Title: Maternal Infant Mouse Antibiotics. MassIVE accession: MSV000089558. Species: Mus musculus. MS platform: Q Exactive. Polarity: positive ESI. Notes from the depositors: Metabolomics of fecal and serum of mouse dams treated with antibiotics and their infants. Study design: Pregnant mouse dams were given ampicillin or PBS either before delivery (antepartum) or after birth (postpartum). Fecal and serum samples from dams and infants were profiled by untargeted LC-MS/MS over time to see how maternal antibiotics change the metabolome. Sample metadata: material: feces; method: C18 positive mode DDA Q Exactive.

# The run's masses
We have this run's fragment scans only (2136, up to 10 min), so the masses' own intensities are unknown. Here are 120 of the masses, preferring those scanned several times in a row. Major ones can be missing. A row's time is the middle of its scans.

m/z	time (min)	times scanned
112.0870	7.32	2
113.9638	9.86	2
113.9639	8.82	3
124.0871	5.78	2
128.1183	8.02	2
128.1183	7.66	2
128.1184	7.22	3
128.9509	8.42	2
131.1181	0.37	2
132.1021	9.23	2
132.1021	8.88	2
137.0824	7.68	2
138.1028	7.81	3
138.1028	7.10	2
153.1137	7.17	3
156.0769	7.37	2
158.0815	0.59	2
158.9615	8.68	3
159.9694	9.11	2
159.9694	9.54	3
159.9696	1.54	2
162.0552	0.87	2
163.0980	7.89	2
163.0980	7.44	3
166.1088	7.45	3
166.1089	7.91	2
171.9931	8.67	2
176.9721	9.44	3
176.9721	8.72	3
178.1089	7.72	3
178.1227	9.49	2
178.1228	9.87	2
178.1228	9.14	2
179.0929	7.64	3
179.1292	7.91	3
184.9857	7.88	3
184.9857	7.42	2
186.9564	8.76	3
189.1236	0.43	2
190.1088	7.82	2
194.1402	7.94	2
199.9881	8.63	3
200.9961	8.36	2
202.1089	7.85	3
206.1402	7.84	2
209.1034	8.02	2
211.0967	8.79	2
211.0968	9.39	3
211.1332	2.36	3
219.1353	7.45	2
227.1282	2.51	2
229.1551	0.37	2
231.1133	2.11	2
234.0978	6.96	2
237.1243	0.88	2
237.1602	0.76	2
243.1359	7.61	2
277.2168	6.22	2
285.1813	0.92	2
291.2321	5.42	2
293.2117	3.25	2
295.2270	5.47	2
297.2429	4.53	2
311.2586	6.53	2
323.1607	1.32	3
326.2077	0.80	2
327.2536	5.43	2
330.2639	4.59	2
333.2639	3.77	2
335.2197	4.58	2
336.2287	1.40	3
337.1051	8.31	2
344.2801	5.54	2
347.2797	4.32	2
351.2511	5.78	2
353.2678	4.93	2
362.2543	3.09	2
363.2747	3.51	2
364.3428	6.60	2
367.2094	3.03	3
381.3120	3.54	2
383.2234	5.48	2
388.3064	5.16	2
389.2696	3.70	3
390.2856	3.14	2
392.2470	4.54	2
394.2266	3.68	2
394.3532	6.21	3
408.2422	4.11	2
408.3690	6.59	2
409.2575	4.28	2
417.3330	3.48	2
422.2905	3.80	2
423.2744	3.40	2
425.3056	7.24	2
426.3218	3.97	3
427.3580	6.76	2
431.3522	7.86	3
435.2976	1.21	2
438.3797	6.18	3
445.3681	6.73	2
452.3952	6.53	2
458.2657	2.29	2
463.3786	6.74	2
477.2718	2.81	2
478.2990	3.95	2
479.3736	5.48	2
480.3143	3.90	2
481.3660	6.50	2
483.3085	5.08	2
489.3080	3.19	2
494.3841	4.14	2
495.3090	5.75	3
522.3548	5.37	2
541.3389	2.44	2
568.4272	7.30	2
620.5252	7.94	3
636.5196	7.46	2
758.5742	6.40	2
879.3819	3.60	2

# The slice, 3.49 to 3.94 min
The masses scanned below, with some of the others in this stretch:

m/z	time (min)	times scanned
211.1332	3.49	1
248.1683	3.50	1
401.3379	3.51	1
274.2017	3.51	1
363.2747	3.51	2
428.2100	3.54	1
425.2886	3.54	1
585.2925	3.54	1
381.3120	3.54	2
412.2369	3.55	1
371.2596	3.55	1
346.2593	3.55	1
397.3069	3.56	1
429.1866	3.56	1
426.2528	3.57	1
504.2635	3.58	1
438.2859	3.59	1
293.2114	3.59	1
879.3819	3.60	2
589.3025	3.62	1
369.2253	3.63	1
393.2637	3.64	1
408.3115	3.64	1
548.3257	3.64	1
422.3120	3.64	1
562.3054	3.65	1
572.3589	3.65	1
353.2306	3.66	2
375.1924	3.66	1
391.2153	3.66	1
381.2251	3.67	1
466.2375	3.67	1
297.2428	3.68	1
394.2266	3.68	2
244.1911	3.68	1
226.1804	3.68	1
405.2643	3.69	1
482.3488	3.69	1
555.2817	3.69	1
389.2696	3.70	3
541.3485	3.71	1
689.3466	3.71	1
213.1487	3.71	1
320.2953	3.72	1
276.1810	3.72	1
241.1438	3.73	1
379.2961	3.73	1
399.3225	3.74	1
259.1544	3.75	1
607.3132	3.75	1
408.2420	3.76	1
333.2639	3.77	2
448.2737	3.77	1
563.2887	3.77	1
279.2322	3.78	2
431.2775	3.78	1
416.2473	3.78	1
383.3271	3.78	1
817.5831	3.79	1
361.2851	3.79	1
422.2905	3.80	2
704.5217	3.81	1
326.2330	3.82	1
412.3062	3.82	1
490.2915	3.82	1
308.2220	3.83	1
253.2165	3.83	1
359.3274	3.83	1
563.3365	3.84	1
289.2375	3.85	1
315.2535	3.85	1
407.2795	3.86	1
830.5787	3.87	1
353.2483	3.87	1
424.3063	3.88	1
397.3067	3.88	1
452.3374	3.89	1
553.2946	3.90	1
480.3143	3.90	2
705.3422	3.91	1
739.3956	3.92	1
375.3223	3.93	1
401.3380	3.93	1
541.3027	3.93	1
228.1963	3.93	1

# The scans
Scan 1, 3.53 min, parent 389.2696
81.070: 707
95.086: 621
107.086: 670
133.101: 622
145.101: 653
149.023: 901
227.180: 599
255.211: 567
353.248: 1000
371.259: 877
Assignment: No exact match. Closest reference: 9-acetyl-17-hydroxy-10,14-dimethyl-20-oxahexacyclo[11.9.0.0<2,10>.0<4,9>.0<14, 19>.0<19,21>]docosane, CC(=O)C12CCCCC1CC1C3CC4OC45CC(O)CCC5(C)C3CCC12C ([M+H]+ 387.2894), shifted by +1.9793 (+O -CH2). Formula C24H36O4, [M+H]+. The link is tentative.
Assigned peaks: m/z 81.070 C6H9+; m/z 95.086 C7H11+; m/z 107.086 C8H11+; m/z 133.101 C10H13+; m/z 145.101 C11H13+; m/z 227.180 C17H23+; m/z 353.248 C24H33O2+ (loss of 2 H2O); m/z 371.259 C24H35O3+ (loss of H2O)

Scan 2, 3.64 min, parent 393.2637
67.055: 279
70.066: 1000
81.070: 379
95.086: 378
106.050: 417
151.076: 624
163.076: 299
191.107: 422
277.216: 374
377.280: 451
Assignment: Small ions: 151.076 C9H11O2+, 106.050 C3H8NO3+, 95.086 C7H11+, 81.070 C6H9+, 70.066 C4H8N+, 67.055 C5H7+. Possible markers: 70.066 (proline immonium).

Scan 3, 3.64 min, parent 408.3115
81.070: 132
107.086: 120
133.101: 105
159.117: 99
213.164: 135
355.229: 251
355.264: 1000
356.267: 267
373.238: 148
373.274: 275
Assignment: [M+NH4]+ of C24H38O4; a weak lead is 7alpha-hydroxy-3-oxo-5beta-cholan-24-oate, CC(CCC(=O)O)C1CCC2C3C(O)CC4CC(=O)CCC4(C)C3CCC12C or something close to it.
Assigned peaks: m/z 81.070 C6H9+; m/z 107.086 C8H11+; m/z 133.101 C10H13+; m/z 159.117 C12H15+; m/z 213.164 C16H21+; m/z 355.264 C24H35O2+ (loss of 2 H2O + NH3); m/z 373.274 C24H37O3+ (loss of H2O + NH3)

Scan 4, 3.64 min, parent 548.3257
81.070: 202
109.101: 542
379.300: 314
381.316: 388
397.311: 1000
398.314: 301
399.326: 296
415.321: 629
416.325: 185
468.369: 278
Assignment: Composition C27H50NO8S+; not identified further. A better scan would help confirm this.

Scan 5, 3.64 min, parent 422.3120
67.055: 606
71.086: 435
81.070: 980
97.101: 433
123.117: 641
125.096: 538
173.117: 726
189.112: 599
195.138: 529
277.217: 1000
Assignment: Likely the lipid MG 18:1;O3 (C21H40O7, [M+NH4]+).
Assigned peaks: m/z 67.055 C5H7+; m/z 71.086 C5H11+; m/z 81.070 C6H9+; m/z 97.101 C7H13+; m/z 123.117 C9H15+; m/z 125.096 C8H13O+; m/z 173.117 C9H17O3+; m/z 189.112 C9H17O4+; m/z 195.138 C12H19O2+; m/z 277.217 C18H29O2+

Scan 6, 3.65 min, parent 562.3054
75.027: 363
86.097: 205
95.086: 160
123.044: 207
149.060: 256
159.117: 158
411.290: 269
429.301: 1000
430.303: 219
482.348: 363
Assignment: Best ion formula, uncertain: C27H48NO9S+. A better scan would help confirm this.
Assigned peaks: m/z 75.027 C3H7S+; m/z 95.086 C7H11+; m/z 123.044 C7H7O2+; m/z 149.060 C9H9O2+; m/z 159.117 C12H15+; m/z 482.348 C27H48NO6+ (loss of SO3)

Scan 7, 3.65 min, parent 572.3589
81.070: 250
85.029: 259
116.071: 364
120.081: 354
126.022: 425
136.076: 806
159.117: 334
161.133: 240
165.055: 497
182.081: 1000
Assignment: Best ion formula, uncertain: C33H50NO7+. A better scan would help confirm this.
Assigned peaks: m/z 81.070 C6H9+; m/z 85.029 C4H5O2+; m/z 116.071 C5H10NO2+; m/z 120.081 C8H10N+; m/z 136.076 C8H10NO+; m/z 159.117 C12H15+; m/z 161.133 C12H17+; m/z 165.055 C9H9O3+; m/z 182.081 C9H12NO3+

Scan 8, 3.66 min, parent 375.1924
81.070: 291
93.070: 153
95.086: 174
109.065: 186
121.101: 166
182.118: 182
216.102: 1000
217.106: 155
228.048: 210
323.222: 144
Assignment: C20H27N2O5+; most likely C20H26N2O5 as [M+H]+. No structure assigned.
Assigned peaks: m/z 81.070 C6H9+; m/z 93.070 C7H9+; m/z 95.086 C7H11+; m/z 109.065 C7H9O+; m/z 182.118 C10H16NO2+; m/z 216.102 C13H14NO2+

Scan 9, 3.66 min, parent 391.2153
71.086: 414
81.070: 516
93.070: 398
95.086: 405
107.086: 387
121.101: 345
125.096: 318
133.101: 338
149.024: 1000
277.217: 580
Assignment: Ranked ion formulas (unconfirmed): C22H32ClN2O2+, score 0.51; C21H32N2O3P+, score 0.14. If right, neutral C22H31ClN2O2, [M+H]+. Assuming C22H32ClN2O2+: assigned product ions: 277.217 C18H29O2+, 133.101 C10H13+, 125.096 C8H13O+, 107.086 C8H11+, 95.086 C7H11+, 93.070 C7H9+, 81.070 C6H9+, 71.086 C5H11+.

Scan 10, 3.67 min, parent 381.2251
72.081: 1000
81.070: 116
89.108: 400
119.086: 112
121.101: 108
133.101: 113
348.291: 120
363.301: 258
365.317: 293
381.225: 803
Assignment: Best ion formula, uncertain: C19H34NaO6+. The call may need more than this one scan. Much of the strong signal is not assigned to this ion.

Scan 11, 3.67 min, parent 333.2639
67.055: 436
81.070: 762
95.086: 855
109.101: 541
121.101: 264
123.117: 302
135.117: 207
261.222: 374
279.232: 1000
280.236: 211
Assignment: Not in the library, but it fragments like 13,14-dihydro Prostaglandin F1-alpha (CCCCCC(O)CCC1C(O)CC(O)C1CCCCCCC(=O)O) offset by -26.0157 = -C2H2. Formula C18H36O5, [M+H]+. Reads as C2H2 fewer. The link is tentative.
Assigned peaks: m/z 67.055 C5H7+; m/z 81.070 C6H9+; m/z 95.086 C7H11+; m/z 109.101 C8H13+; m/z 123.117 C9H15+; m/z 135.117 C10H15+; m/z 261.222 C18H29O+; m/z 279.232 C18H31O2+ (loss of 3 H2O)

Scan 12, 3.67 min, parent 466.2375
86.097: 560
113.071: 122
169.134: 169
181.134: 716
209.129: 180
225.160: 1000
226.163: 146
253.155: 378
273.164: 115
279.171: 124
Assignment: Ranked ion formulas (unconfirmed): C23H36N3O5S+, score 0.63. If right, neutral C23H35N3O5S, [M+H]+. Assuming C23H36N3O5S+: assigned ions: 279.171 C15H23N2O3+, 253.155 C13H21N2O3+, 225.160 C12H21N2O2+, 209.129 C11H17N2O2+, 181.134 C10H17N2O+, 169.134 C9H17N2O+, 113.071 C5H9N2O+, 86.097 C5H12N+.

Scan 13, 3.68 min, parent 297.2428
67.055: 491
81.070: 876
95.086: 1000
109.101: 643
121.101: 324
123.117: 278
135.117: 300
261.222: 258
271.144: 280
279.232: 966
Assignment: Composition C18H33O3+; not identified further.
Assigned peaks: m/z 67.055 C5H7+; m/z 81.070 C6H9+; m/z 95.086 C7H11+; m/z 109.101 C8H13+; m/z 123.117 C9H15+; m/z 135.117 C10H15+; m/z 261.222 C18H29O+ (loss of 2 H2O); m/z 279.232 C18H31O2+ (loss of H2O)

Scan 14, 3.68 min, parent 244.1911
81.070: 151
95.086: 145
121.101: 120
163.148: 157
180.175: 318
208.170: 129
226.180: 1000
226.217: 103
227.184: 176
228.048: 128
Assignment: C13H26NO3+; most likely C13H25NO3 as [M+H]+. No structure assigned. Class: Fatty Acyls.
Assigned peaks: m/z 81.070 C6H9+; m/z 95.086 C7H11+; m/z 163.148 C12H19+; m/z 180.175 C12H22N+ (loss of CH2O2 + H2O); m/z 208.170 C13H22NO+ (loss of 2 H2O); m/z 226.180 C13H24NO2+ (loss of H2O)
Possible structures for C13H25NO3 [M+H]+ (probability): 0.21 13-amino-13-oxotridecanoic acid, NC(=O)CCCCCCCCCCCC(=O)O (in silico); 0.79 none of these

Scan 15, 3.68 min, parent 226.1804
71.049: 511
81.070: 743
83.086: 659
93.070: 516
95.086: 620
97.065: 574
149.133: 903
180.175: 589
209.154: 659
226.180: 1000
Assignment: Elutes with scan 14, and together they fit one molecule, C13H25NO3, as [M+H]+ there and [M+H-H2O]+ here. The ion is then C13H24NO2+.
Assigned peaks: m/z 71.049 C4H7O+; m/z 81.070 C6H9+; m/z 83.086 C6H11+; m/z 93.070 C7H9+; m/z 95.086 C7H11+; m/z 97.065 C6H9O+; m/z 149.133 C11H17+ (loss of C2H7NO2); m/z 180.175 C12H22N+ (loss of CH2O2); m/z 209.154 C13H21O2+ (loss of NH3); m/z 226.180 precursor

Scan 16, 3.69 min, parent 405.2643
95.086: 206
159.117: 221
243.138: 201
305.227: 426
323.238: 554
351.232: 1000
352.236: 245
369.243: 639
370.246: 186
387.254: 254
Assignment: Formula C24H36O5, ion [M+H]+. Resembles 3a-7,12-diketo-cholanic-acid (CC(CCC(=O)O)C1CCC2C3C(=O)CC4CC(O)CCC4(C)C3CC(=O)C12C) but not peak for peak; possibly an isomer.
Assigned peaks: m/z 95.086 C7H11+; m/z 159.117 C12H15+; m/z 243.138 C16H19O2+; m/z 305.227 C23H29+; m/z 323.238 C23H31O+; m/z 351.232 C24H31O2+ (loss of 3 H2O); m/z 369.243 C24H33O3+ (loss of 2 H2O); m/z 387.254 C24H35O4+ (loss of H2O)

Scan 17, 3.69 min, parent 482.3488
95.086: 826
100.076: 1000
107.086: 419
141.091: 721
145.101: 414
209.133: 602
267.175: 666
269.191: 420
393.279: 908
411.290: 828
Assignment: Composition C27H48NO6+; not identified further. A better scan would help confirm this.
Assigned peaks: m/z 95.086 C7H11+; m/z 107.086 C8H11+; m/z 141.091 C8H13O2+; m/z 145.101 C11H13+; m/z 209.133 C16H17+; m/z 393.279 C27H37O2+; m/z 411.290 C27H39O3+

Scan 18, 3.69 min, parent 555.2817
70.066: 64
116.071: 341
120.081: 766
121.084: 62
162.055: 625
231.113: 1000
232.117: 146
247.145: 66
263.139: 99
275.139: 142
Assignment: Best ion formula, uncertain: C29H39N4O7+.
Assigned peaks: m/z 70.066 C4H8N+; m/z 116.071 C5H10NO2+; m/z 120.081 C8H10N+; m/z 162.055 C9H8NO2+; m/z 231.113 C13H15N2O2+; m/z 247.145 C14H19N2O2+; m/z 263.139 C14H19N2O3+; m/z 275.139 C15H19N2O3+

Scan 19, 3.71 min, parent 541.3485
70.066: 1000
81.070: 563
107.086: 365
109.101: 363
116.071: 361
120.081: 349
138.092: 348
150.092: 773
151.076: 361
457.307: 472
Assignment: Best ion formula, uncertain: C24H45N8O6+. The call may need more than this one scan.
Assigned peaks: m/z 70.066 C4H8N+; m/z 81.070 C6H9+; m/z 107.086 C8H11+; m/z 109.101 C8H13+; m/z 116.071 C5H10NO2+; m/z 120.081 C8H10N+; m/z 138.092 C8H12NO+; m/z 150.092 C9H12NO+; m/z 151.076 C9H11O2+

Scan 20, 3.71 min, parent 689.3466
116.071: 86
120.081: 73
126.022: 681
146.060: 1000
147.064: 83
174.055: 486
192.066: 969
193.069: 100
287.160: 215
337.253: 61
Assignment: Small ions: 120.081 C8H10N+, 116.071 C5H10NO2+.

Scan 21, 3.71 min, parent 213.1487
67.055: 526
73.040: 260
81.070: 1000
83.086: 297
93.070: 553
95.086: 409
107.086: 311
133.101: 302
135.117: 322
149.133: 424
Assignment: Composition C12H21O3+; not identified further.
Assigned peaks: m/z 67.055 C5H7+; m/z 81.070 C6H9+; m/z 83.086 C6H11+; m/z 93.070 C7H9+; m/z 95.086 C7H11+; m/z 107.086 C8H11+; m/z 133.101 C10H13+; m/z 135.117 C10H15+ (loss of C2H6O3); m/z 149.133 C11H17+ (loss of CH2O2 + H2O)

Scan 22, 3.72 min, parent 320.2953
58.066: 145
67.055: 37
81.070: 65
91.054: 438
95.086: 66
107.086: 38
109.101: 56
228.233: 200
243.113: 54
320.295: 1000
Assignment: C21H38NO+; most likely C21H38NO as [M]+. No structure assigned.
Assigned peaks: m/z 58.066 C3H8N+; m/z 67.055 C5H7+; m/z 81.070 C6H9+; m/z 91.054 C7H7+; m/z 95.086 C7H11+; m/z 107.086 C8H11+; m/z 109.101 C8H13+; m/z 228.233 C14H30NO+ (loss of C7H8); m/z 320.295 precursor
Possible structures for C21H38NO [M]+ (probability): 0.45 benzyl-(12-hydroxydodecyl)-dimethylazanium, C[N+](C)(CCCCCCCCCCCCO)Cc1ccccc1; 0.55 none of these

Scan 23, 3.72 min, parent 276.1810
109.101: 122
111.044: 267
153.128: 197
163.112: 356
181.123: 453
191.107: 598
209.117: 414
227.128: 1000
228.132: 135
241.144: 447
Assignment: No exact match. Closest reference: 4-Oxododecanedioic acid, O=C(O)CCCCCCCC(=O)CCC(=O)O ([M+NH4]+ 262.1649), shifted by +14.0157 (+CH2). That gives C13H22O5 ([M+NH4]+). Reads as one more CH2 (methylated form or homolog). Treat the relationship as a lead only.
Assigned peaks: m/z 109.101 C8H13+; m/z 111.044 C6H7O2+; m/z 153.128 C10H17O+; m/z 163.112 C11H15O+; m/z 181.123 C11H17O2+; m/z 191.107 C12H15O2+; m/z 209.117 C12H17O3+; m/z 227.128 C12H19O4+; m/z 241.144 C13H21O4+ (loss of H2O + NH3)

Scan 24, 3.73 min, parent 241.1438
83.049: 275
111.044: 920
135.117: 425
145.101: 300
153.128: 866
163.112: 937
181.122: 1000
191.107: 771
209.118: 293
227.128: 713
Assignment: Elutes with scan 23, and together they fit one molecule, C13H22O5, as [M+NH4]+ there and [M+H-H2O]+ here. So this ion is probably C13H21O4+.
Assigned peaks: m/z 83.049 C5H7O+; m/z 111.044 C6H7O2+; m/z 135.117 C10H15+; m/z 145.101 C11H13+; m/z 153.128 C10H17O+ (loss of C3H4O3); m/z 163.112 C11H15O+ (loss of C2H6O3); m/z 181.122 C11H17O2+ (loss of C2H4O2); m/z 191.107 C12H15O2+; m/z 209.118 C12H17O3+ (loss of CH4O); m/z 227.128 C12H19O4+ (loss of CH2)
Possible structures for C13H20O4 [M+H]+ (probability): 0.09 methyl 7-(3-hydroxy-5-oxocyclopenten-1-yl)heptanoate, COC(=O)CCCCCCC1=CC(O)CC1=O; 0.09 methyl 7-(2,5-dioxocyclopentyl)heptanoate, COC(=O)CCCCCCC1C(=O)CCC1=O; 0.04 methyl 7-(2-methyl-5-oxo-2H-furan-4-yl)heptanoate, COC(=O)CCCCCCC1=CC(C)OC1=O; 0.04 methyl 7-(4-hydroxy-5-oxocyclopenten-1-yl)heptanoate, COC(=O)CCCCCCC1=CCC(O)C1=O; 0.74 none of these

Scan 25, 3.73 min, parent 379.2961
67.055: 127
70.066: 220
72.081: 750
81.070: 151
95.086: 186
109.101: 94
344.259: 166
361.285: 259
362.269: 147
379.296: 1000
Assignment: C22H39N2O3+; most likely C22H38N2O3 as [M+H]+. No structure assigned.
Assigned peaks: m/z 67.055 C5H7+; m/z 70.066 C4H8N+; m/z 72.081 C4H10N+; m/z 81.070 C6H9+; m/z 95.086 C7H11+; m/z 109.101 C8H13+; m/z 344.259 C22H34NO2+ (loss of H2O + NH3); m/z 361.285 C22H37N2O2+ (loss of H2O); m/z 362.269 C22H36NO3+ (loss of NH3); m/z 379.296 precursor

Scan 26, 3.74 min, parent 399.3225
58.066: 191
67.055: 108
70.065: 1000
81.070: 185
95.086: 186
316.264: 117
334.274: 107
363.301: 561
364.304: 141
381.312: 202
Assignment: C22H43N2O4+; most likely C22H42N2O4 as [M+H]+. No structure assigned.
Assigned peaks: m/z 58.066 C3H8N+; m/z 67.055 C5H7+; m/z 70.065 C4H8N+; m/z 81.070 C6H9+; m/z 95.086 C7H11+; m/z 316.264 C21H34NO+; m/z 334.274 C21H36NO2+; m/z 363.301 C22H39N2O2+ (loss of 2 H2O); m/z 381.312 C22H41N2O3+ (loss of H2O)

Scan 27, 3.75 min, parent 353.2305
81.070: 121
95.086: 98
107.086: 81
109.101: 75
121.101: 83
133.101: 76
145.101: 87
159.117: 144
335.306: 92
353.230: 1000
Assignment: Small ions: 159.117 C12H15+, 145.101 C11H13+, 133.101 C10H13+, 109.101 C8H13+, 107.086 C8H11+, 95.086 C7H11+, 81.070 C6H9+.

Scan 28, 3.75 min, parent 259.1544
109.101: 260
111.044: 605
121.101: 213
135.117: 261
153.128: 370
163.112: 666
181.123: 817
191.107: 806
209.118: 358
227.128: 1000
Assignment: Elutes with scan 23, and together they fit one molecule, C13H22O5, as [M+NH4]+ there and [M+H]+ here. So this ion is probably C13H23O5+.
Assigned peaks: m/z 109.101 C8H13+; m/z 111.044 C6H7O2+; m/z 135.117 C10H15+; m/z 153.128 C10H17O+; m/z 163.112 C11H15O+; m/z 181.123 C11H17O2+ (loss of C2H6O3); m/z 191.107 C12H15O2+; m/z 209.118 C12H17O3+; m/z 227.128 C12H19O4+ (loss of CH4O)

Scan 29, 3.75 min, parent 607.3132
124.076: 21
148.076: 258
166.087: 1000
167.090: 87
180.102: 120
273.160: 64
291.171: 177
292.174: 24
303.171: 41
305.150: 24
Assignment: Best ion formula, uncertain: C33H43N4O7+. Class: Tetrapyrroles and derivatives.
Assigned peaks: m/z 148.076 C9H10NO+; m/z 166.087 C9H12NO2+; m/z 180.102 C10H14NO2+; m/z 273.160 C16H21N2O2+; m/z 291.171 C16H23N2O3+; m/z 303.171 C17H23N2O3+

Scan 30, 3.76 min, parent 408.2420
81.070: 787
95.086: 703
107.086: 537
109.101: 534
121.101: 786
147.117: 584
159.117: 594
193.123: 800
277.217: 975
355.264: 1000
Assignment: Small ions: 159.117 C12H15+, 147.117 C11H15+, 109.101 C8H13+, 107.086 C8H11+, 95.086 C7H11+, 81.070 C6H9+.

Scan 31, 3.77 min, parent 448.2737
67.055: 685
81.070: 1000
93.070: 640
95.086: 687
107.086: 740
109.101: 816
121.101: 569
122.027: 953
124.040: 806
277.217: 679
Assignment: Ranked ion formulas (unconfirmed): C22H42NO6S+, score 0.82. If right, neutral C22H41NO6S, [M+H]+. Assuming C22H42NO6S+: assigned ions: 277.217 C18H29O2+, 124.040 C6H6NO2+, 122.027 C3H8NO2S+, 109.101 C8H13+, 107.086 C8H11+, 95.086 C7H11+, 93.070 C7H9+, 81.070 C6H9+, 67.055 C5H7+. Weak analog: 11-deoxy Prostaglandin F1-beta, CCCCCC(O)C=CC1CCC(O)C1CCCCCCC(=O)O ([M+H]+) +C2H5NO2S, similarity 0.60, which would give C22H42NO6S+.

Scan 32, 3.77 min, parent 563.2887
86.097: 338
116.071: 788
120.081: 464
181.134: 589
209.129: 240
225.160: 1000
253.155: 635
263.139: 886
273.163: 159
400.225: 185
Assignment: C28H43N4O6S+; most likely C28H42N4O6S as [M+H]+. No structure assigned.
Assigned peaks: m/z 86.097 C5H12N+; m/z 116.071 C5H10NO2+; m/z 120.081 C8H10N+; m/z 181.134 C10H17N2O+; m/z 209.129 C11H17N2O2+; m/z 225.160 C12H21N2O2+; m/z 253.155 C13H21N2O3+; m/z 263.139 C14H19N2O3+

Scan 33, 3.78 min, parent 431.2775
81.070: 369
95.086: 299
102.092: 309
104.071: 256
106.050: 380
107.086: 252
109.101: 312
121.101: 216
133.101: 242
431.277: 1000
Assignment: Composition C24H40NaO5+; not identified further. A better scan would help confirm this.
Assigned peaks: m/z 81.070 C6H9+; m/z 95.086 C7H11+; m/z 107.086 C8H11+; m/z 109.101 C8H13+; m/z 133.101 C10H13+; m/z 431.277 precursor

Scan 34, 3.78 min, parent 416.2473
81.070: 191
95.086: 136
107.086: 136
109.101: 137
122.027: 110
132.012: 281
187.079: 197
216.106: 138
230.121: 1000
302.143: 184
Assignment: Ranked ion formulas (unconfirmed): C21H38NO5S+, score 0.89. If right, neutral C21H37NO5S, [M+H]+. Assuming C21H38NO5S+: fragments: 302.143 C14H24NO4S+, 230.121 C11H20NO2S+, 216.106 C10H18NO2S+, 187.079 C9H15O2S+, 132.012 C4H6NO2S+, 122.027 C3H8NO2S+, 109.101 C8H13+, 107.086 C8H11+, 95.086 C7H11+, 81.070 C6H9+.

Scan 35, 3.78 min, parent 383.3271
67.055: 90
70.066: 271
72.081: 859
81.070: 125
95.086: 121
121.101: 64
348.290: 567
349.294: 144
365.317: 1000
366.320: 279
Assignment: C22H43N2O3+; most likely C22H42N2O3 as [M+H]+. No structure assigned.
Assigned peaks: m/z 67.055 C5H7+; m/z 70.066 C4H8N+; m/z 72.081 C4H10N+; m/z 81.070 C6H9+; m/z 95.086 C7H11+; m/z 348.290 C22H38NO2+ (loss of H2O + NH3); m/z 365.317 C22H41N2O2+ (loss of H2O)

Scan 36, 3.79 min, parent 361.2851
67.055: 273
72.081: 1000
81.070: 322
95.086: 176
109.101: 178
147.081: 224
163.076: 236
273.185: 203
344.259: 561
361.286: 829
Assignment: Elutes with scan 25, and together they fit one molecule, C22H38N2O3, as [M+H]+ there and [M+H-H2O]+ here. So this ion is probably C22H37N2O2+.
Assigned peaks: m/z 67.055 C5H7+; m/z 72.081 C4H10N+; m/z 81.070 C6H9+; m/z 95.086 C7H11+; m/z 109.101 C8H13+; m/z 147.081 C10H11O+; m/z 163.076 C10H11O2+; m/z 273.185 C18H25O2+ (loss of C4H12N2); m/z 344.259 C22H34NO2+ (loss of NH3); m/z 361.286 precursor

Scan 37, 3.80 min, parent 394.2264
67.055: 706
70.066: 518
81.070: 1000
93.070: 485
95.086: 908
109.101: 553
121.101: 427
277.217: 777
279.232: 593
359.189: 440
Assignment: Best ion formula, uncertain: C18H36NO6S+.
Assigned peaks: m/z 67.055 C5H7+; m/z 81.070 C6H9+; m/z 93.070 C7H9+; m/z 95.086 C7H11+; m/z 109.101 C8H13+; m/z 359.189 C18H31O5S+ (loss of H2O + NH3)

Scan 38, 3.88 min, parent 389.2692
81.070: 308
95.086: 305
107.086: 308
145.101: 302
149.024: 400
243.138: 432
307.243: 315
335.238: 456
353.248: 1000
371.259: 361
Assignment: Composition C24H37O4+; not identified further.
Assigned peaks: m/z 81.070 C6H9+; m/z 95.086 C7H11+; m/z 107.086 C8H11+; m/z 145.101 C11H13+; m/z 149.024 C8H5O3+; m/z 243.138 C16H19O2+; m/z 307.243 C23H31+; m/z 335.238 C24H31O+ (loss of 3 H2O); m/z 353.248 C24H33O2+ (loss of 2 H2O); m/z 371.259 C24H35O3+ (loss of H2O)

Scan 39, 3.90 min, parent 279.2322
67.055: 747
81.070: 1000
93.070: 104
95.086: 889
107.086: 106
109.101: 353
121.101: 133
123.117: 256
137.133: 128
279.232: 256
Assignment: Composition C18H31O2+; not identified further.
Assigned peaks: m/z 67.055 C5H7+; m/z 81.070 C6H9+; m/z 93.070 C7H9+; m/z 95.086 C7H11+; m/z 107.086 C8H11+; m/z 109.101 C8H13+; m/z 123.117 C9H15+; m/z 137.133 C10H17+; m/z 279.232 precursor

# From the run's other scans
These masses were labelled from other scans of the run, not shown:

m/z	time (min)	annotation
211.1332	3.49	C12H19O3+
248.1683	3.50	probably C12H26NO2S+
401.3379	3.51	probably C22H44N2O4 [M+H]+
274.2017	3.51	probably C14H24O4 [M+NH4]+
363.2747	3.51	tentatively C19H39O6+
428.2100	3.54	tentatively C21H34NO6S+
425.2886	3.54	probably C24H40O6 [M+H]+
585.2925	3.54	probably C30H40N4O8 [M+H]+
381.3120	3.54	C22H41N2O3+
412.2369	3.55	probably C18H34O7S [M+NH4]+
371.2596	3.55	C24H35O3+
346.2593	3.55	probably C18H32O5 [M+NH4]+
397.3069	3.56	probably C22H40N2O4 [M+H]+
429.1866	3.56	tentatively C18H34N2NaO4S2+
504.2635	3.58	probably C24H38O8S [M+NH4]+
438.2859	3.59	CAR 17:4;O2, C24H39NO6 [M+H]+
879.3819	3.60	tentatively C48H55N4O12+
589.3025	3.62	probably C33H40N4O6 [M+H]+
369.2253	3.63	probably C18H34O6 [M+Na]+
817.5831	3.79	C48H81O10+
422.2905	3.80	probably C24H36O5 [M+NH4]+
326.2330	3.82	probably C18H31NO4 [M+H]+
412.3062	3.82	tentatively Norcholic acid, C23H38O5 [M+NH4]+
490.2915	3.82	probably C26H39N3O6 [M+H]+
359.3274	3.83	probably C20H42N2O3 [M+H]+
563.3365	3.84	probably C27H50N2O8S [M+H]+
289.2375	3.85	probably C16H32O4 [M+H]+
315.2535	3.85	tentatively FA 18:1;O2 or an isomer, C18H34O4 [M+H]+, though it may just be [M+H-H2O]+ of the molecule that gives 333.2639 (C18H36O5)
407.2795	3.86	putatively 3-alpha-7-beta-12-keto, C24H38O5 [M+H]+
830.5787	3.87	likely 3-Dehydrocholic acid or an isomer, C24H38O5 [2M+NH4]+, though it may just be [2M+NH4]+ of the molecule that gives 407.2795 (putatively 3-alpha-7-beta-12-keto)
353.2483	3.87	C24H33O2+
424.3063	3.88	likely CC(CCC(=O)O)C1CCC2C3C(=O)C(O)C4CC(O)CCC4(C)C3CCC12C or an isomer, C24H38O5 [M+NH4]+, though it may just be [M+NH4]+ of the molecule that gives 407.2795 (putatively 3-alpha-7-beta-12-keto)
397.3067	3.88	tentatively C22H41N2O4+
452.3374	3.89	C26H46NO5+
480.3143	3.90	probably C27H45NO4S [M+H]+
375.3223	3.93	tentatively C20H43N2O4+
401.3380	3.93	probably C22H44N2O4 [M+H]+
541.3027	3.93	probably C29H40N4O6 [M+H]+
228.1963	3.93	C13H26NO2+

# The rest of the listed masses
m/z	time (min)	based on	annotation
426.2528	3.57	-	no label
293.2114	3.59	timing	probably [M+H-2H2O]+ of the molecule that gives 346.2593 (C18H32O5)
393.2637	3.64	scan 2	no label
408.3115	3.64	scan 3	tentatively 7alpha-hydroxy-3-oxo-5beta-cholan-24-oate or an isomer, C24H38O4 [M+NH4]+
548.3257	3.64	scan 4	probably C27H50NO8S+
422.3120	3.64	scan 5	likely MG 18:1;O3, C21H40O7 [M+NH4]+
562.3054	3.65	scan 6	tentatively C27H48NO9S+
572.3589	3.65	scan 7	tentatively C33H50NO7+
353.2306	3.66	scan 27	no label
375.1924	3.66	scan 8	probably C20H26N2O5 [M+H]+
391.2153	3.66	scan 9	no label
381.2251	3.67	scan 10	tentatively C19H34NaO6+ (the spectrum may be mixed)
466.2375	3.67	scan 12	no label
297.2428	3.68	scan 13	C18H33O3+
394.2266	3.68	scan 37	tentatively C18H36NO6S+
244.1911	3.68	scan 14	probably C13H25NO3 [M+H]+
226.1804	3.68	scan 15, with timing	probably [M+H-H2O]+ of the molecule that gives 244.1911 (C13H25NO3)
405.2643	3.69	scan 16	tentatively 3a-7,12-diketo-cholanic-acid or an isomer, C24H36O5 [M+H]+
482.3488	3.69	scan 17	probably C27H48NO6+
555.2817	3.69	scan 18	tentatively C29H39N4O7+
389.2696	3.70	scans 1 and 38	probably C24H36O4 [M+H]+
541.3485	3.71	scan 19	tentatively C24H45N8O6+
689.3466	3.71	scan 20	no label
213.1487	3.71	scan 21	C12H21O3+
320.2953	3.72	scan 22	probably C21H38NO [M]+
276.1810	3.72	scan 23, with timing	probably [M+NH4]+ of the molecule that gives 259.1544 (C13H22O5)
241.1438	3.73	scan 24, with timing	probably [M+H-H2O]+ of the molecule that gives 259.1544 (C13H22O5)
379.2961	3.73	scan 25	probably C22H38N2O3 [M+H]+
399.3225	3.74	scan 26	probably C22H42N2O4 [M+H]+
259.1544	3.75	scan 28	probably C13H22O5 [M+H]+
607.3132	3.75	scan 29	tentatively C33H43N4O7+
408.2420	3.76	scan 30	no label
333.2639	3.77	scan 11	probably C18H36O5 [M+H]+
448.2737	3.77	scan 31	no label
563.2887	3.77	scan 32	probably C28H42N4O6S [M+H]+
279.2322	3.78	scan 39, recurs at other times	C18H31O2+ (perhaps background, or a peak's tail)
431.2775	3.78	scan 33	probably C24H40NaO5+
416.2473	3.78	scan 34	no label
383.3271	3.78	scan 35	probably C22H42N2O3 [M+H]+
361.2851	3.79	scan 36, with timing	probably [M+H-H2O]+ of the molecule that gives 379.2961 (C22H38N2O3)
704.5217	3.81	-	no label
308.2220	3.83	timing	probably [M+H-H2O]+ of the molecule that gives 326.2330 (C18H31NO4)
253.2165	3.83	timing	probably [M+H-2H2O]+ of the molecule that gives 289.2375 (C16H32O4)
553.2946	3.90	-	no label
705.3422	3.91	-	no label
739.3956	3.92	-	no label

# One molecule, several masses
- At 3.55 min, 2 masses probably come from one molecule, C18H32O5: 346.2593 [M+NH4]+ and 293.2114 [M+H-2H2O]+.
- At 3.68 min, 2 masses probably come from one molecule, C13H25NO3: 244.1911 [M+H]+ and 226.1804 [M+H-H2O]+.
- At 3.73 min, 2 masses probably come from one molecule, C22H38N2O3: 379.2961 [M+H]+ and 361.2851 [M+H-H2O]+.
- At 3.75 min, 3 masses probably come from one molecule, C13H22O5: 259.1544 [M+H]+, 276.1810 [M+NH4]+ and 241.1438 [M+H-H2O]+.
- At 3.82 min, 2 masses probably come from one molecule, C18H31NO4: 326.2330 [M+H]+ and 308.2220 [M+H-H2O]+.
- At 3.85 min, 2 masses probably come from one molecule, C16H32O4: 289.2375 [M+H]+ and 253.2165 [M+H-2H2O]+.